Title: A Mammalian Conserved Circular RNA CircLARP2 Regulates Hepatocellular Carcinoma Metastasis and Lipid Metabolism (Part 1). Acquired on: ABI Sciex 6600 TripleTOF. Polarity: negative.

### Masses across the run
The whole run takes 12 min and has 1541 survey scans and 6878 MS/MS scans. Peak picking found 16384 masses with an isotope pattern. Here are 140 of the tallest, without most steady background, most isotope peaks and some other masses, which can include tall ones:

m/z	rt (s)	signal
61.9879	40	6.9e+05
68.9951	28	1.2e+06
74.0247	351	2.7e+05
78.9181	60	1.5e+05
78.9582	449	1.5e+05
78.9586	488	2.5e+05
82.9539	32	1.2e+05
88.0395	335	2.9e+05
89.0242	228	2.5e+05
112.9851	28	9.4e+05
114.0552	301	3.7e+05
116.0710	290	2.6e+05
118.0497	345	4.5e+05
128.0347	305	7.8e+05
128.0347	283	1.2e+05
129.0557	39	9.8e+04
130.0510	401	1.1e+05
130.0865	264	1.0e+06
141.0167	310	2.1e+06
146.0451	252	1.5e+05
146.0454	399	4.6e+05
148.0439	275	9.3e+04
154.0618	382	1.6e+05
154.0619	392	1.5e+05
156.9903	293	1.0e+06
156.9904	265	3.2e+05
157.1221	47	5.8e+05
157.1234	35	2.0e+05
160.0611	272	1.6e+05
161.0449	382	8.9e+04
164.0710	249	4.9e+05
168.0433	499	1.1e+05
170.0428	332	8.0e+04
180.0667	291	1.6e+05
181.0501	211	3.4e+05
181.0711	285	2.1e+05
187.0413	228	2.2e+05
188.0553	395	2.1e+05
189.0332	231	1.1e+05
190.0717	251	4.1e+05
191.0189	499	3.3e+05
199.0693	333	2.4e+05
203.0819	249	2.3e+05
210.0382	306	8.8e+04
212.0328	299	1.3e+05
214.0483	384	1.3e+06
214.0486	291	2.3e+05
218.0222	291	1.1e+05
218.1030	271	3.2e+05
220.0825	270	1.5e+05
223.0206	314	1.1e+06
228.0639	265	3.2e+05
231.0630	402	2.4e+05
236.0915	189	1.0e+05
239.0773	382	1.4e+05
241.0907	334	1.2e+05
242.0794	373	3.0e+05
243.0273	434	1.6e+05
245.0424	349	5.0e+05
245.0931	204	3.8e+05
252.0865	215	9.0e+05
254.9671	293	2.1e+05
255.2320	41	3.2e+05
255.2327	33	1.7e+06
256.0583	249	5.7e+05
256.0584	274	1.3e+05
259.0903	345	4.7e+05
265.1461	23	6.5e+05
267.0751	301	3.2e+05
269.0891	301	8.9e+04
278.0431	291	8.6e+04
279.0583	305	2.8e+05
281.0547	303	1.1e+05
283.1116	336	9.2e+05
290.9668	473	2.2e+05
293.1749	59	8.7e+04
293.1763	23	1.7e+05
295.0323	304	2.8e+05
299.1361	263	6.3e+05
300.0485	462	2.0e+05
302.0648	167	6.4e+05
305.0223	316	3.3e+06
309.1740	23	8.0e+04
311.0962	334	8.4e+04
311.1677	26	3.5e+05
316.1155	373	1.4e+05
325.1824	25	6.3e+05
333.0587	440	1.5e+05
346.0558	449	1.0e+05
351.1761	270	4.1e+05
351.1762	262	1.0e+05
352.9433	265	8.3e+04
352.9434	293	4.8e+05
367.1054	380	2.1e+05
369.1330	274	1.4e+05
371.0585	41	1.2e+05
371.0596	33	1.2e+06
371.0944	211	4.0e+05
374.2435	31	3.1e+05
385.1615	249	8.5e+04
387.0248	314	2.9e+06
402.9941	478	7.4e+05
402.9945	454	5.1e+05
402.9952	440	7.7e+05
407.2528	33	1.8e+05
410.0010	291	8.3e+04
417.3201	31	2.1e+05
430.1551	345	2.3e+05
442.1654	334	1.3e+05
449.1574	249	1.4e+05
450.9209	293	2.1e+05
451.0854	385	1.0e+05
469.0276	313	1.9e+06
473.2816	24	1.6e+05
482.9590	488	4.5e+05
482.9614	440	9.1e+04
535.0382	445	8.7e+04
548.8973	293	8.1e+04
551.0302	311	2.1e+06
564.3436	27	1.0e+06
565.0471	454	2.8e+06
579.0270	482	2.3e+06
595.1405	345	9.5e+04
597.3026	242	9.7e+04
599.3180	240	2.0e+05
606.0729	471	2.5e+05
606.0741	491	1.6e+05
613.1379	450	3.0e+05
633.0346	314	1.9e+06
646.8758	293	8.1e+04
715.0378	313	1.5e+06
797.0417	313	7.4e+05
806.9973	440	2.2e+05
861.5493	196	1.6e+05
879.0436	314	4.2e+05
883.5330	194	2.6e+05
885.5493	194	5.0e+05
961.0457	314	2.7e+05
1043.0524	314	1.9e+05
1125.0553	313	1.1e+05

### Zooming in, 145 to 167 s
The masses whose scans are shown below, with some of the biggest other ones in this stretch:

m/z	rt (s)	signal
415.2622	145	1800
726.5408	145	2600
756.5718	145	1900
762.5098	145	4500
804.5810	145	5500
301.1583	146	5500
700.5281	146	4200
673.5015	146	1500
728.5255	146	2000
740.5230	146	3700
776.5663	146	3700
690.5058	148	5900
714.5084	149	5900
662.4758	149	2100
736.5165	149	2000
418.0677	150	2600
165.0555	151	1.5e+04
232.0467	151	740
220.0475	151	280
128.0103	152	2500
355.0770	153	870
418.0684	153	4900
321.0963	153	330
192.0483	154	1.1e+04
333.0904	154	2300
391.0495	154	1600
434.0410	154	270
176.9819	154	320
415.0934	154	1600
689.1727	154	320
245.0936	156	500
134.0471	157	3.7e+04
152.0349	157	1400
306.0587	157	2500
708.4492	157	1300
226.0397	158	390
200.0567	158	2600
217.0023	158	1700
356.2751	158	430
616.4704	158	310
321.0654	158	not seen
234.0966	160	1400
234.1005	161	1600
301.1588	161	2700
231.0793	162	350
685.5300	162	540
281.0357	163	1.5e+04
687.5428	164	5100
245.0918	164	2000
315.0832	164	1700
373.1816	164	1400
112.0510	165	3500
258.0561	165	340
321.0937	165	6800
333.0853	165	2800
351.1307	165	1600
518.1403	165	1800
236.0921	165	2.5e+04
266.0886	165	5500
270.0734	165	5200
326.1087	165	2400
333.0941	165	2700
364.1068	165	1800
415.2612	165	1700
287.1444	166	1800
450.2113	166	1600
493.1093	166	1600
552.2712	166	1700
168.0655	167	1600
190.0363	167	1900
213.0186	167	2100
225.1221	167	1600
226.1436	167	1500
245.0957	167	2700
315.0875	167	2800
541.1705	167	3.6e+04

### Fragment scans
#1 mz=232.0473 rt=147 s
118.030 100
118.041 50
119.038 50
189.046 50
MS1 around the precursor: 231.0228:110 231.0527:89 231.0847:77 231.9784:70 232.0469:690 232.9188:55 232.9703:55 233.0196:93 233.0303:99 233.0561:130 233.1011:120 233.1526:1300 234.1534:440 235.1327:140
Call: Best ion formula, uncertain: C9H6N5O3-. A better scan would help confirm this.
Ranked candidates for C9H7N5O3 [M-H]-: N-carbamoyl-2-oxo-1H-pyrido[3,4-b]pyrazine-3-carboxamide, NC(=O)NC(=O)c1nc2cnccc2[nH]c1=O: 0.15 | none of these: 0.85
Fragment ions: 118.030 = C7H4NO- (loss of C2H2N4O2) | 118.041 = C6H4N3- (loss of C3H2N2O3)

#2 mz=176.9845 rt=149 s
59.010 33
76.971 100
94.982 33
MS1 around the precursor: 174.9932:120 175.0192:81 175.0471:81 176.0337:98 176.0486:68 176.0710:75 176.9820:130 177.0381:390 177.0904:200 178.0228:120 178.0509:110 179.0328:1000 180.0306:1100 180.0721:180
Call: Reads as inorganic or metal-containing ion. The spectrum may be mixed.

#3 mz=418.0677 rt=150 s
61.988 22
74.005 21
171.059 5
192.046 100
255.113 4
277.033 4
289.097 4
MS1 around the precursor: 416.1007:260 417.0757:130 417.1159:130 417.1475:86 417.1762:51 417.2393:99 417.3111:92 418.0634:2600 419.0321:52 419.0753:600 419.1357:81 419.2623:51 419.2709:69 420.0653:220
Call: Formula candidates: C16H15F3N3O5S- 0.21; C20H17ClNO7- 0.14.

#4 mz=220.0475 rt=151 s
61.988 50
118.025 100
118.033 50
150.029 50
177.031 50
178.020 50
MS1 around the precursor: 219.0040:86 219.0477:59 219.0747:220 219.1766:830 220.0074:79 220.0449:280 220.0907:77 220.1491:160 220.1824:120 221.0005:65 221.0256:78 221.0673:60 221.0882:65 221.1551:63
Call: Best ion formula, uncertain: C8H6N5O3-. A better scan would help confirm this. The spectrum may be mixed.

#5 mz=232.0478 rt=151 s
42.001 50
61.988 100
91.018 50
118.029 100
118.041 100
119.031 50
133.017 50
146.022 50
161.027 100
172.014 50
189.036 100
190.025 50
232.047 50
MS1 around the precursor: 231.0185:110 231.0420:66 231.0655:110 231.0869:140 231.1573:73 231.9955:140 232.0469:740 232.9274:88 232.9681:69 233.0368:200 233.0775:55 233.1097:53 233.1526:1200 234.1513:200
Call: Best ion formula, uncertain: C9H6N5O3-.
Fragment ions: 118.041 = C6H4N3- (loss of C3H2N2O3) | 232.047 = precursor

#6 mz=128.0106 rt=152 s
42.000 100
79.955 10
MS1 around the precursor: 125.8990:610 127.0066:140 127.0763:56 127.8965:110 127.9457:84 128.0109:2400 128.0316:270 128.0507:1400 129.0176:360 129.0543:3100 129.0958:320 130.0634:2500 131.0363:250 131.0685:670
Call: Ion formula C3H2N3O3-; adduct and structure open.
Fragment ions: 42.000 = CNO- (loss of C2H2N2O2)

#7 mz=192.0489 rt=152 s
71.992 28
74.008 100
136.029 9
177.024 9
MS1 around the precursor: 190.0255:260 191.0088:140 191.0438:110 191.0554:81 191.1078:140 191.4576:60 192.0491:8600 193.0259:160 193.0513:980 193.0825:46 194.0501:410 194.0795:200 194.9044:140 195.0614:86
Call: Ion C10H10NOS-, likely [M-H]- of C10H11NOS; structure open. A better scan would help confirm this.
Ranked candidates for C10H11NOS [M-H]-: N-ethanethioyl-2-phenylacetamide, CC(=S)NC(=O)Cc1ccccc1: 0.18 | O=C(Cc1ccccc1)NC=CS (in silico): 0.09 | none of these: 0.73
Fragment ions: 71.992 = C2H2NS- (loss of C8H8O) | 74.008 = C2H4NS- (loss of C8H6O)

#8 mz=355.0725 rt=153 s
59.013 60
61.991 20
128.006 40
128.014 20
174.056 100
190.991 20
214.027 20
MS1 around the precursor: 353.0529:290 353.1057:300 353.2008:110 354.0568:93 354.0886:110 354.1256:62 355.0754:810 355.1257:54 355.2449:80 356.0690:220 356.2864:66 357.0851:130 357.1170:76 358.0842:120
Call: Ion formula C16H16N2NaO4S-; adduct and structure open. Class: Peptidomimetics. Another ion of the same compound would help confirm this.
Fragment ions: 59.013 = C2H3O2-

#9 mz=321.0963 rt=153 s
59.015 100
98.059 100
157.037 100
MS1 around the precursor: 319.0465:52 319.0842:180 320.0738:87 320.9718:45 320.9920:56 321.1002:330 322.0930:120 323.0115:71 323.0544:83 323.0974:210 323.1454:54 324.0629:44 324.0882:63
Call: Tentatively CSCCC(NC(=O)C(CCSC)NC(C)=O)C(=O)O or a related isomer (C12H22N2O4S2, [M-H]-). A better scan would help confirm this.
Fragment ions: 59.015 = C2H3O2-

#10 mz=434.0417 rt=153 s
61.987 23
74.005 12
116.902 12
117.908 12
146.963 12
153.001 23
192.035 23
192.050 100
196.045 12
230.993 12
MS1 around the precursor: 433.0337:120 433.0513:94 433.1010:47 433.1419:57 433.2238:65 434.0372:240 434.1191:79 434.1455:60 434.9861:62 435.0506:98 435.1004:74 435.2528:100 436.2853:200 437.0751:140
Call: Formula candidates: C12H20NO12S2- 0.24.

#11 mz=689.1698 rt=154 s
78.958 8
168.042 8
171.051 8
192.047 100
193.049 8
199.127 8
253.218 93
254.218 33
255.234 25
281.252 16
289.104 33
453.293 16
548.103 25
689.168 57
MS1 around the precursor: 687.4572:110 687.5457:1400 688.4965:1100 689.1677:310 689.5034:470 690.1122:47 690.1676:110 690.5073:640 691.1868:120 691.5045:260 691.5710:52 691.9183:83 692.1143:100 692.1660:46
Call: Ion formula C32H34N4NaO8S2-; adduct and structure open. Another ion of the same compound would help confirm this. The spectrum may be mixed.

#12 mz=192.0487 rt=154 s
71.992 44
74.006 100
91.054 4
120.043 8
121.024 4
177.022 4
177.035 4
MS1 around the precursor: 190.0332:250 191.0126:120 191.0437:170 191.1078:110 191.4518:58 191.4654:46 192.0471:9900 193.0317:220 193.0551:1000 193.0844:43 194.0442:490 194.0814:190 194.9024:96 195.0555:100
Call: Ion C10H10NOS-, likely [M-H]- of C10H11NOS; structure open. A better scan would help confirm this.
Ranked candidates for C10H11NOS [M-H]-: N-ethanethioyl-2-phenylacetamide, CC(=S)NC(=O)Cc1ccccc1: 0.18 | O=C(Cc1ccccc1)NC=CS (in silico): 0.09 | none of these: 0.73
Fragment ions: 71.992 = C2H2NS- (loss of C8H8O) | 74.006 = C2H4NS- (loss of C8H6O) | 91.054 = C7H7- (loss of C3H3NOS)

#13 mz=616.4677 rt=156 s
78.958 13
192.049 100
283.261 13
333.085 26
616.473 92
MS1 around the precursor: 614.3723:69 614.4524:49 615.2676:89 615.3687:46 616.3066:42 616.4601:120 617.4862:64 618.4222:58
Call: Best ion formula, uncertain: C34H67NO6P-. A better scan would help confirm this.

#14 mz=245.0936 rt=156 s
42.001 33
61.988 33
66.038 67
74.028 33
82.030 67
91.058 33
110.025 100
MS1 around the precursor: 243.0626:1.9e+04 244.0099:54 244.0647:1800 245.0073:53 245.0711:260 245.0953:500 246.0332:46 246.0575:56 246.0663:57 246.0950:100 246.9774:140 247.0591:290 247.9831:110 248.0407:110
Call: Best ion formula, uncertain: C13H13N2O3-. A better scan would help confirm this. The spectrum may be mixed.
Fragment ions: 82.030 = C4H4NO- (loss of C9H9NO2) | 110.025 = C5H4NO2- (loss of C8H9NO)

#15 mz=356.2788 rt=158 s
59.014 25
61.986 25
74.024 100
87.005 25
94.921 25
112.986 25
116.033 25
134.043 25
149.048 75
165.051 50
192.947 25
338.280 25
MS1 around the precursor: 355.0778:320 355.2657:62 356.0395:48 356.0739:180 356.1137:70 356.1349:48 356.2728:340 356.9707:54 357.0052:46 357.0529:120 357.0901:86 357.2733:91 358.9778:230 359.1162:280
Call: By mass alone: 74.024 C2H4NO2-, 59.014 C2H3O2-.

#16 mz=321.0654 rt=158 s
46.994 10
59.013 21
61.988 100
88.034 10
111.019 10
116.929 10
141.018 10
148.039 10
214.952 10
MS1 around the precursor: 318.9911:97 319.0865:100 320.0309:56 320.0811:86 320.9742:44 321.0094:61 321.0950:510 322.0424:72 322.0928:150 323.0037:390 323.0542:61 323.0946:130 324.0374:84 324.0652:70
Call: By mass alone: 111.019 C4H3N2O2-, 59.013 C2H3O2-. Formula candidates: C13H13N4O4S- 0.21.

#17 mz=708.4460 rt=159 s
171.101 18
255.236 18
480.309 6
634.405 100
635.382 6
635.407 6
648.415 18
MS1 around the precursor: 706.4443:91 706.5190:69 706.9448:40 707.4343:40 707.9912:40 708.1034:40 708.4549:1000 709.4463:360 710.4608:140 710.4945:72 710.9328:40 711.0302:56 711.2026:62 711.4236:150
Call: Tentatively the lipid PC 25:1;O (C33H64NO9P, [M+CH3COO]-). Another ion of the same compound would help confirm this.
Fragment ions: 171.101 = C9H15O3- | 480.309 = C23H47NO7P- | 634.405 = C32H61NO9P- (loss of C3H6O2)

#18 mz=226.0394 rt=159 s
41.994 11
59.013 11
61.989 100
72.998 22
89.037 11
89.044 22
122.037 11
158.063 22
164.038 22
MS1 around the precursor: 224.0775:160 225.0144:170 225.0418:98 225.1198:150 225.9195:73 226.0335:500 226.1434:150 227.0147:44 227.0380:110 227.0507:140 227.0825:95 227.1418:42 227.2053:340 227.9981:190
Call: Formula candidates: C6H12NO6S- 0.51. Assuming C6H12NO6S-: fragments: 164.038 C5H10NO3S-, 89.044 C4H9S-, 59.013 C2H3O2-.

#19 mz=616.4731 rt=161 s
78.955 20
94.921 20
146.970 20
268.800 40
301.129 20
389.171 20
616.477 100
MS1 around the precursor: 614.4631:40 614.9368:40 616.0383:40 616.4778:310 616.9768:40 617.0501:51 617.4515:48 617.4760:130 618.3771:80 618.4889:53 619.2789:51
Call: Best ion formula, uncertain: C34H67NO6P-. The spectrum may be mixed.

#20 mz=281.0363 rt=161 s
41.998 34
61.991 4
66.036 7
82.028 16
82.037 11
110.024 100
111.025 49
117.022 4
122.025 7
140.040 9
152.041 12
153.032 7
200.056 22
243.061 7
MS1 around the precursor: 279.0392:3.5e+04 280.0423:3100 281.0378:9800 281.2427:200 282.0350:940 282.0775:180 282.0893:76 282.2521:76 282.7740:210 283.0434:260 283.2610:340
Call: By mass alone: 66.036 C4H4N-. Formula candidates: C8H14N2O5PS- 0.18.

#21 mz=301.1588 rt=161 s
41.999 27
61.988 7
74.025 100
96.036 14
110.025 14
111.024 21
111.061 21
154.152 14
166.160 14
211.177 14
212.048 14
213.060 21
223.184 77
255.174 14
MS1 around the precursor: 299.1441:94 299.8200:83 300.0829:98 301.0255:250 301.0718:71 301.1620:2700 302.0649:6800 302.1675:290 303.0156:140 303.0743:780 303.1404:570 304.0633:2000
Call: By mass alone: 110.025 C5H4NO2-, 74.025 C2H4NO2-.

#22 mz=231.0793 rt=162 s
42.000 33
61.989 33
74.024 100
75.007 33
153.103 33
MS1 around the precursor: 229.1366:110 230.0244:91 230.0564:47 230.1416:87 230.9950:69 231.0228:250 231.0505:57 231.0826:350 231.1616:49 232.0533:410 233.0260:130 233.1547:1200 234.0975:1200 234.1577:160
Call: Ion formula C9H15N2O3S-; adduct and structure open.
Fragment ions: 42.000 = CNO- (loss of C8H15NO2S) | 74.024 = C2H4NO2- (loss of C7H11NOS) | 153.103 = C8H13N2O- (loss of CH2O2S)

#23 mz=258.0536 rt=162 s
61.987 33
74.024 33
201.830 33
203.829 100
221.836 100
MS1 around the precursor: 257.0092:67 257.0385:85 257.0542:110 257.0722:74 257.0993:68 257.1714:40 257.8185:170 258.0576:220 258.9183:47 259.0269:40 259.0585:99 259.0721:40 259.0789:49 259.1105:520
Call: Reads as inorganic or metal-containing ion.

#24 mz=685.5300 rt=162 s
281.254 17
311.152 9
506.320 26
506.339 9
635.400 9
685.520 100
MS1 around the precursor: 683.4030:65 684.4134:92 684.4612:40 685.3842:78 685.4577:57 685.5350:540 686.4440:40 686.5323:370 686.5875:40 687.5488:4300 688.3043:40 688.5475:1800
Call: Best ion formula, uncertain: C38H74N2O6P-. A better scan would help confirm this.

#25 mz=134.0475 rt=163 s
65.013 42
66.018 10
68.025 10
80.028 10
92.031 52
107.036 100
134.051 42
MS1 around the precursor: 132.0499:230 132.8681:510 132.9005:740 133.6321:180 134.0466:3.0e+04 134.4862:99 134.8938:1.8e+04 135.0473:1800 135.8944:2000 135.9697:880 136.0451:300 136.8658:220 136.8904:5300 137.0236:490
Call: Ion formula C5H4N5-; adduct and structure open. Possibly formed in the source.

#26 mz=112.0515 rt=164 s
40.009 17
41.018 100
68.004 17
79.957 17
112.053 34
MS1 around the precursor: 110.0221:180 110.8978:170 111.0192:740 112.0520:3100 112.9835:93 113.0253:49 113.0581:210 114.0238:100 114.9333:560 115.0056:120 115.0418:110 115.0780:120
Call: Likely Creatinine, CN1CC(=O)NC1=N (C4H7N3O, [M-H]-). Much of the strong signal is not assigned to this ion.

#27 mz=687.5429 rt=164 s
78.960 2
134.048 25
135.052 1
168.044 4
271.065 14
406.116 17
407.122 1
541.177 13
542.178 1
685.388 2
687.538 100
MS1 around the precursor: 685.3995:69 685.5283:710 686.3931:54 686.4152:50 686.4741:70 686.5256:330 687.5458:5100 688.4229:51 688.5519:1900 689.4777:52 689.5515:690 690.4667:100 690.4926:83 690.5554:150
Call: Best ion formula, uncertain: C38H76N2O6P-. A better scan would help confirm this.

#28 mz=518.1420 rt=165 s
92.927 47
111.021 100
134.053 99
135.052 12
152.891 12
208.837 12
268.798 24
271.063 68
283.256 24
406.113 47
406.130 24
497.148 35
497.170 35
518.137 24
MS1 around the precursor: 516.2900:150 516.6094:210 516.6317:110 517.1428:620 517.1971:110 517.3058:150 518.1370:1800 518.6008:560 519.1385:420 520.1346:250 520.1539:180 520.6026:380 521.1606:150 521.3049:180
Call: Formula candidates: C24H28N3O6S2- 0.08.

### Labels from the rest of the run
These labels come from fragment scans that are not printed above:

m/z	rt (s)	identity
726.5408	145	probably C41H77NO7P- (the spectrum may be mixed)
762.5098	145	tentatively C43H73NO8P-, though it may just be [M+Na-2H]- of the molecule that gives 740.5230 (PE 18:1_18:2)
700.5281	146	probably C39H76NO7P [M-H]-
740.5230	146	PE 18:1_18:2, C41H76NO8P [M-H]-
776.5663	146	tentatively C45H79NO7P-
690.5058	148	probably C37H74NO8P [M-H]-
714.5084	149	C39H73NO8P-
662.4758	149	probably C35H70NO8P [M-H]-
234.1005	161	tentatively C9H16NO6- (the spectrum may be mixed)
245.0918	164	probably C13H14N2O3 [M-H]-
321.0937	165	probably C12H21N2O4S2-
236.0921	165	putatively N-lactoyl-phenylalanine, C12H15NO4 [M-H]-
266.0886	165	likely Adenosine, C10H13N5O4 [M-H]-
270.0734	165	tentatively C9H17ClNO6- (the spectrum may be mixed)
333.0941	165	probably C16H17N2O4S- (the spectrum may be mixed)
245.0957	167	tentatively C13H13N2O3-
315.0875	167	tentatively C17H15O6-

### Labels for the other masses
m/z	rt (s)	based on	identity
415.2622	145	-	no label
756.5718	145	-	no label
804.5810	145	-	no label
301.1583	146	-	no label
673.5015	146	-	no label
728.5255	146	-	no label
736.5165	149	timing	probably [M+HCOO]- of the molecule that gives 690.5058 (C37H74NO8P)
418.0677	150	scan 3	no label
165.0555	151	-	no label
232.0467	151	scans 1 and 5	tentatively C9H6N5O3-
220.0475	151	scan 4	tentatively C8H6N5O3- (the spectrum may be mixed)
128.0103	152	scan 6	C3H2N3O3-
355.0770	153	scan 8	probably C16H16N2NaO4S-
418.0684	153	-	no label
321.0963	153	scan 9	tentatively CSCCC(NC(=O)C(CCSC)NC(C)=O)C(=O)O or an isomer, C12H22N2O4S2 [M-H]-
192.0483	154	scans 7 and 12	probably C10H11NOS [M-H]-
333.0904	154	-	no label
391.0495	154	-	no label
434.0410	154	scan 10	no label
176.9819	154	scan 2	probably an inorganic or metal-containing ion
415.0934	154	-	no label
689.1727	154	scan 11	probably C32H34N4NaO8S2- (the spectrum may be mixed)
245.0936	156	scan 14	tentatively C13H13N2O3- (the spectrum may be mixed)
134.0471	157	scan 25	probably C5H4N5-
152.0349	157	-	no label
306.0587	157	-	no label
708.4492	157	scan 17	tentatively PC 25:1;O, C33H64NO9P [M+CH3COO]-
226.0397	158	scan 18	no label
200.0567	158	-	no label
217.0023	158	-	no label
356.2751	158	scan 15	no label
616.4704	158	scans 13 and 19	tentatively C34H67NO6P-
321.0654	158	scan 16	no label
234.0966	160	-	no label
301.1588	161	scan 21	no label
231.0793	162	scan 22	C9H15N2O3S-
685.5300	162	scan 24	tentatively C38H74N2O6P-
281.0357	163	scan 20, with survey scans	probably an isotope peak of 279.0385
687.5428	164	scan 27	tentatively C38H76N2O6P-
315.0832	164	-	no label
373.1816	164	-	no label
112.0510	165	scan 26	likely Creatinine, C4H7N3O [M-H]- (the spectrum may be mixed)
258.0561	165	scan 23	probably an inorganic or metal-containing ion
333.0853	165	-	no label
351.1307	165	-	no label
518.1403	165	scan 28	no label
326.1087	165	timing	probably [M+CH3COO]- of the molecule that gives 266.0886 (likely Adenosine)
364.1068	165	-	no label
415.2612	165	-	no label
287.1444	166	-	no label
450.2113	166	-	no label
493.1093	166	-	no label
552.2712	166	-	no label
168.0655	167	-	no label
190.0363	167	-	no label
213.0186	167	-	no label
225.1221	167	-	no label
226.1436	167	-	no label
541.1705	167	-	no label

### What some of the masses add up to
- At 148 s, 2 masses probably come from one molecule, C37H74NO8P: 690.5058 [M-H]- and 736.5165 [M+HCOO]-.
- At 165 s, 2 masses probably come from one molecule, likely Adenosine (C10H13N5O4): 266.0886 [M-H]- and 326.1087 [M+CH3COO]-.